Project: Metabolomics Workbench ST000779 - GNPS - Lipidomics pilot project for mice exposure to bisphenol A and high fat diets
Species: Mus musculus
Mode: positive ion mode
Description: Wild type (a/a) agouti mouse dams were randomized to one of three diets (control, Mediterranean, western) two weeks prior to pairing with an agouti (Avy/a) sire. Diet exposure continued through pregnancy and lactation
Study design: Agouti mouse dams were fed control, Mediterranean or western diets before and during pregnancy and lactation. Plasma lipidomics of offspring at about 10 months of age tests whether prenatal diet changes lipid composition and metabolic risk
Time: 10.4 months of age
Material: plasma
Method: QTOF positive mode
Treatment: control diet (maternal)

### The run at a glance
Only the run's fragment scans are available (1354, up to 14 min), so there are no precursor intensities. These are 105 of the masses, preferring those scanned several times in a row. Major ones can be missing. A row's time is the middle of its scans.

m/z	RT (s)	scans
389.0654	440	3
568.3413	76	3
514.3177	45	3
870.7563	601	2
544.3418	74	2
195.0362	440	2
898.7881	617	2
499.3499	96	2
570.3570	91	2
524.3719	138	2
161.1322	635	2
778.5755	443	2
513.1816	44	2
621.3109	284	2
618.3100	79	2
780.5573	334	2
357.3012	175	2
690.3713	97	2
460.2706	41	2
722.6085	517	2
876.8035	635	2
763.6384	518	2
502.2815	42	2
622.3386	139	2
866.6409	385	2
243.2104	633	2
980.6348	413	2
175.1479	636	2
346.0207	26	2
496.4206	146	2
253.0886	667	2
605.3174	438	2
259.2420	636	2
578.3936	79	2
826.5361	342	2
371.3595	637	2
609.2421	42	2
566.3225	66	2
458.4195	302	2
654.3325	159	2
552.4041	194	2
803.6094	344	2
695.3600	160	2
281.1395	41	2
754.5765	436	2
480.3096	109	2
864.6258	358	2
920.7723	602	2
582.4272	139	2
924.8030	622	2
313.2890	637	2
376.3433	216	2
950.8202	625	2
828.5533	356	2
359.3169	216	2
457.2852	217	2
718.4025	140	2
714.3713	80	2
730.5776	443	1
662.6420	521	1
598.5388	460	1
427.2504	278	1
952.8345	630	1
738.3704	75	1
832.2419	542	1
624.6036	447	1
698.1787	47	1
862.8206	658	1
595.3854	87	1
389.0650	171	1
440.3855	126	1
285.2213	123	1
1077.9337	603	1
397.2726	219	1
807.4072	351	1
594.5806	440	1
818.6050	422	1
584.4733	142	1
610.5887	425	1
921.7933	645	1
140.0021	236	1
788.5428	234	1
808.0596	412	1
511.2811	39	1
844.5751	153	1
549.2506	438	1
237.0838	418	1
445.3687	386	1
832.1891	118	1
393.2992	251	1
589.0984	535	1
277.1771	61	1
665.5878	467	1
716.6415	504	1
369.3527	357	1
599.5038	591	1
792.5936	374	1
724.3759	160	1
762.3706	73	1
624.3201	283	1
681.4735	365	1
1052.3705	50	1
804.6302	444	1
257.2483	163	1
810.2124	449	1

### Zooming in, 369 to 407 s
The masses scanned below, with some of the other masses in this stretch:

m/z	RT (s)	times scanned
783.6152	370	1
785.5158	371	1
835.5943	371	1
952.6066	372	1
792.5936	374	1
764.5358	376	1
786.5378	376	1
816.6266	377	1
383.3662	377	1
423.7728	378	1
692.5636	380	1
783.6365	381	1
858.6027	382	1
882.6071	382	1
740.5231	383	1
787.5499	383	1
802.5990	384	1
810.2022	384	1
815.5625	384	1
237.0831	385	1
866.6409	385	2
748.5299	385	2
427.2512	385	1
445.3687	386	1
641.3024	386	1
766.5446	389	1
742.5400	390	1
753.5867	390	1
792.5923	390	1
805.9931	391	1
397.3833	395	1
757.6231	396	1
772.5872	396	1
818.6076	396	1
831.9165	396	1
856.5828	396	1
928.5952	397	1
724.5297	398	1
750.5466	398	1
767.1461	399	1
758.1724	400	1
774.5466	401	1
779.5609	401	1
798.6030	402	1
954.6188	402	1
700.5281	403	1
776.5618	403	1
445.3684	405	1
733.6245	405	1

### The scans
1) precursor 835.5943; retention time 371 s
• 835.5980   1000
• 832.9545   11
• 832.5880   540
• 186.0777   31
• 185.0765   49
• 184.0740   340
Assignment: Tentative composition C47H84N2O8P+.

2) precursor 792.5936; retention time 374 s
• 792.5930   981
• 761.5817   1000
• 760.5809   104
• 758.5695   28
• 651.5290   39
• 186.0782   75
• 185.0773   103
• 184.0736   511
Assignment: Lipid: PC O-38:6 (C46H82NO7P, [M+H]+). Only the total of carbons and double bonds is known.
Annotated peaks:
- 184.0736 C5H15NO4P+
- 792.5930 C46H83NO7P+ (precursor)

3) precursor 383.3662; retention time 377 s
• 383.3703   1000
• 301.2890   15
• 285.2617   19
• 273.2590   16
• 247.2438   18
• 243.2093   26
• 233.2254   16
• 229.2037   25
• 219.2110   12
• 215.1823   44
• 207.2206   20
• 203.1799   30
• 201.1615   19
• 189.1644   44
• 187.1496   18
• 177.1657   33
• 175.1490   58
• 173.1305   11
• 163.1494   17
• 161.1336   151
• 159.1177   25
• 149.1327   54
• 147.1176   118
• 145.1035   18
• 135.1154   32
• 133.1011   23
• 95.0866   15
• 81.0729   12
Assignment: The ion is C28H47+. (p = 1.00). Class: Steroids and steroid derivatives.
Annotated peaks:
- 95.0866 C7H11+
- 133.1011 C10H13+
- 147.1176 C11H15+
- 149.1327 C11H17+
- 159.1177 C12H15+
- 161.1336 C12H17+
- 163.1494 C12H19+
- 175.1490 C13H19+
- 187.1496 C14H19+ (loss of C14H28)
- 189.1644 C14H21+ (loss of C14H26)
- 203.1799 C15H23+ (loss of C13H24)
- 219.2110 C16H27+ (loss of C12H20)
- 247.2438 C18H31+ (loss of C10H16)
- 273.2590 C20H33+ (loss of C8H14)
- 301.2890 C22H37+ (loss of C6H10)
- 383.3703 C28H47+ (precursor)

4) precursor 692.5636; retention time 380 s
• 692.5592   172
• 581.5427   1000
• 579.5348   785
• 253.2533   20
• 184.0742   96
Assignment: Reads as inorganic or metal-containing ion. (p = 0.65)

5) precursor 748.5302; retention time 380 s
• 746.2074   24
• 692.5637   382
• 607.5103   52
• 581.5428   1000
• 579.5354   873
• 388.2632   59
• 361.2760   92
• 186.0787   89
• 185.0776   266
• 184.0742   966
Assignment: Tentative composition C43H75NO7P+. (p = 0.76). Class: Glycerophospholipids.
Annotated peaks:
- 184.0742 C5H15NO4P+
- 361.2760 C23H37O3+
- 579.5354 C37H71O4+ (loss of C6H4NO3P)
- 607.5103 C41H67O3+ (loss of C2H8NO4P)

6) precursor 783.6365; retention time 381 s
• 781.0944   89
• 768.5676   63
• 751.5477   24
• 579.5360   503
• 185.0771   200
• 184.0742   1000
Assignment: sphingomyelin; SM 40:3;O2; C45H87N2O6P; [M+H]+. Only the total of carbons and double bonds is known.
Annotated peaks:
- 184.0742 C5H15NO4P+

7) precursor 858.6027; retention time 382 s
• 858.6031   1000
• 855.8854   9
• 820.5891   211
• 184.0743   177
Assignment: Tentative composition C50H85NO8P+. (p = 0.68).
Annotated peaks:
- 184.0743 C5H15NO4P+
- 820.5891 C47H83NO8P+ (loss of C3H2)
- 858.6031 C50H85NO8P+ (precursor)

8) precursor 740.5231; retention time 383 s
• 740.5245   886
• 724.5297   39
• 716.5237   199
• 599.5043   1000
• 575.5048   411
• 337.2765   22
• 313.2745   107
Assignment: PE 36:4, C41H74NO8P, [M+H]+; phosphatidylethanolamine by its class-specific fragments. Only the total of carbons and double bonds is known.
Annotated peaks:
- 313.2745 C19H37O3+
- 575.5048 C37H67O4+ (loss of C4H8NO4P)
- 599.5043 C39H67O4+ (loss of C2H8NO4P)
- 740.5245 C41H75NO8P+ (precursor)

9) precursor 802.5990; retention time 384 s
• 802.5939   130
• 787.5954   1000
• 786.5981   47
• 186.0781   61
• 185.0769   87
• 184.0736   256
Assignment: Tentative composition C44H85NO9P+. Some main peaks are unassigned, so the spectrum may be mixed.

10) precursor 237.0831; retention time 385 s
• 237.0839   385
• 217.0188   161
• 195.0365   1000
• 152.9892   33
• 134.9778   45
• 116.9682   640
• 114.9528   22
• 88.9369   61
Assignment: Reads as inorganic or metal-containing ion. (p = 0.93)

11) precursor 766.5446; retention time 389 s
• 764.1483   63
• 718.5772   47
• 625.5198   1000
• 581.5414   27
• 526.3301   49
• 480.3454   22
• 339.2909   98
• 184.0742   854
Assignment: The ion is C43H77NO8P+.

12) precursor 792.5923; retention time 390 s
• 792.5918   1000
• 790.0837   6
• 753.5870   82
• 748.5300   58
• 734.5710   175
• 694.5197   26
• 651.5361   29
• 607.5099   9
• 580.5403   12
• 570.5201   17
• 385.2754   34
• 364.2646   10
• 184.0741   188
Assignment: Lipid: PC O-38:6 (C46H82NO7P, [M+H]+).
Annotated peaks:
- 184.0741 C5H15NO4P+
- 364.2646 C25H34NO+
- 385.2754 C25H37O3+
- 694.5197 C40H73NO6P+ (loss of C6H10O)
- 748.5300 C43H75NO7P+ (loss of C3H8)
- 792.5918 C46H83NO7P+ (precursor)

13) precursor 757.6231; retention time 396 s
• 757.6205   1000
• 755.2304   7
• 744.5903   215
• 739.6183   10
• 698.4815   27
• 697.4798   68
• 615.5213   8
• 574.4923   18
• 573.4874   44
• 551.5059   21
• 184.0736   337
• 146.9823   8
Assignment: Likely formula C43H85N2O6P ([M+H]+, ion C43H86N2O6P+). (p = 0.92).
Annotated peaks:
- 184.0736 C5H15NO4P+
- 757.6205 C43H86N2O6P+ (precursor)

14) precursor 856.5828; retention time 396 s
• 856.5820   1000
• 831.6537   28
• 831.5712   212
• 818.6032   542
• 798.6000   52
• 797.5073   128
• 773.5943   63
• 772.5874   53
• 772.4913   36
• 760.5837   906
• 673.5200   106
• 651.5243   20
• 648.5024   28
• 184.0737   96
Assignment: Tentative composition C48H84NNaO8P+. A better scan would help confirm this.

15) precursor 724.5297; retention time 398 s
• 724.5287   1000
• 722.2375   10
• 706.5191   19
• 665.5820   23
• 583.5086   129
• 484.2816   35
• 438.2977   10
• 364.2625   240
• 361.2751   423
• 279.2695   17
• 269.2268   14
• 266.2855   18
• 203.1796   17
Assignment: The ion is C41H75NO7P+. (p = 1.00).
Annotated peaks:
- 203.1796 C15H23+
- 266.2855 C18H36N+
- 361.2751 C23H37O3+
- 364.2625 C18H39NO4P+
- 484.2816 C25H43NO6P+
- 583.5086 C39H67O3+ (loss of C2H8NO4P)
- 706.5191 C41H73NO6P+ (loss of H2O)
- 724.5287 C41H75NO7P+ (precursor)

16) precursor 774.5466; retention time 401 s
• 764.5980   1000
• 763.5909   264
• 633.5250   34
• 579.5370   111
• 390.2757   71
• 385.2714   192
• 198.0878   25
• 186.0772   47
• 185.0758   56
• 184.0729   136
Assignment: The ion is C45H77NO7P+. Some main peaks are unassigned, so the spectrum may be mixed.

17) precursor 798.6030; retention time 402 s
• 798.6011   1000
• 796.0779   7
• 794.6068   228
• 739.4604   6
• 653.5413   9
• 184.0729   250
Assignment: Tentative composition C45H85NO8P+. (p = 0.88)

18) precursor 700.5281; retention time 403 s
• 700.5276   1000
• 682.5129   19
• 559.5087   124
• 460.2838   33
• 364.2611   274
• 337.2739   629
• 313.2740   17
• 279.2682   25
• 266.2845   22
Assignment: The ion is C39H75NO7P+. (p = 1.00).
Annotated peaks:
- 337.2739 C21H37O3+
- 364.2611 C18H39NO4P+
- 460.2838 C23H43NO6P+
- 559.5087 C37H67O3+ (loss of C2H8NO4P)
- 700.5276 C39H75NO7P+ (precursor)

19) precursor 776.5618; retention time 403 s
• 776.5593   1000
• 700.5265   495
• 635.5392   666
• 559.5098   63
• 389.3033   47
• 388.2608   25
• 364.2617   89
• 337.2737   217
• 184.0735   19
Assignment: Tentative composition C45H79NO7P+. (p = 0.89).
Annotated peaks:
- 337.2737 C21H37O3+
- 364.2617 C18H39NO4P+
- 559.5098 C37H67O3+
- 700.5265 C39H75NO7P+ (loss of C6H4)
- 776.5593 C45H79NO7P+ (precursor)

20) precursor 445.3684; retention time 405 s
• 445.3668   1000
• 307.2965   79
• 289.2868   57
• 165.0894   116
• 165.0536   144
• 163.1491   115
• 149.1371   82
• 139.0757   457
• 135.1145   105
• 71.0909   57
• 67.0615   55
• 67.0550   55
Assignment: The ion is C29H49O3+. A better scan would help confirm this.

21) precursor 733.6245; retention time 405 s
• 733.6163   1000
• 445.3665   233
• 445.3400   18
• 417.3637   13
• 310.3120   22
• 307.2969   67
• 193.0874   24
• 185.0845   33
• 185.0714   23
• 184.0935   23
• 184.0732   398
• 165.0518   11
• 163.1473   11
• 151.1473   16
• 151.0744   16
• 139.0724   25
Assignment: [M+H]+ of SM 36:0;O2, C41H85N2O6P (rule-based lipid annotation). Sum composition; the individual chains are not resolved.
Annotated peaks:
- 184.0732 C5H15NO4P+
- 193.0874 C11H13O3+
- 310.3120 C20H40NO+
- 733.6163 C41H86N2O6P+ (precursor)

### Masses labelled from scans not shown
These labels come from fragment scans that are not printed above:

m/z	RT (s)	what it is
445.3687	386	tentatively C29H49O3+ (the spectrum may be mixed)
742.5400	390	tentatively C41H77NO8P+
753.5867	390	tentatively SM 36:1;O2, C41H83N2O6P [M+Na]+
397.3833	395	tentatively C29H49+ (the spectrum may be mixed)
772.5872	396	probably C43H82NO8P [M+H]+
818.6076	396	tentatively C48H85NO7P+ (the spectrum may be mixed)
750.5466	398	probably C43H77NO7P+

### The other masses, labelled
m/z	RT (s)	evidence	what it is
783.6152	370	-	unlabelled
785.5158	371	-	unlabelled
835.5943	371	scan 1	tentatively C47H84N2O8P+
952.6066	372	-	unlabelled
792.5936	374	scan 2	PC O-38:6, C46H82NO7P [M+H]+
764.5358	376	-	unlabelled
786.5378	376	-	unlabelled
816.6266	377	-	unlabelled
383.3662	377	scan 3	C28H47+
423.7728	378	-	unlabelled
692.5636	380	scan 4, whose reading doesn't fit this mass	unlabelled
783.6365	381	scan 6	SM 40:3;O2, C45H87N2O6P [M+H]+
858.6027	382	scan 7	tentatively C50H85NO8P+
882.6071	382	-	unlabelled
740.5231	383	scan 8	PE 36:4, C41H74NO8P [M+H]+
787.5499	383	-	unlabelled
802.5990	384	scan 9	tentatively C44H85NO9P+ (the spectrum may be mixed)
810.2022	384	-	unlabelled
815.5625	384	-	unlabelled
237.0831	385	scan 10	probably an inorganic or metal-containing ion
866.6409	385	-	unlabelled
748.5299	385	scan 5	tentatively C43H75NO7P+
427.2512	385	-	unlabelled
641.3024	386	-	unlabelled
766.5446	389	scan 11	probably C43H77NO8P+
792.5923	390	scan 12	PC O-38:6, C46H82NO7P [M+H]+
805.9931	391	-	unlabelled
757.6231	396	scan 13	probably C43H85N2O6P [M+H]+
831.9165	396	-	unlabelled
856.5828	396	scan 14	tentatively C48H84NNaO8P+
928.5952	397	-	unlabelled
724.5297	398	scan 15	C41H75NO7P+
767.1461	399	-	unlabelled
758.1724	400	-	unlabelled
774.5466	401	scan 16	probably C45H77NO7P+ (the spectrum may be mixed)
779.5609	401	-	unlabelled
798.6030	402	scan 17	tentatively C45H85NO8P+
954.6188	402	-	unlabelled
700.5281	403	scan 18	C39H75NO7P+
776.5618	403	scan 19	tentatively C45H79NO7P+
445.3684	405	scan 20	probably C29H49O3+
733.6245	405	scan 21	SM 36:0;O2, C41H85N2O6P [M+H]+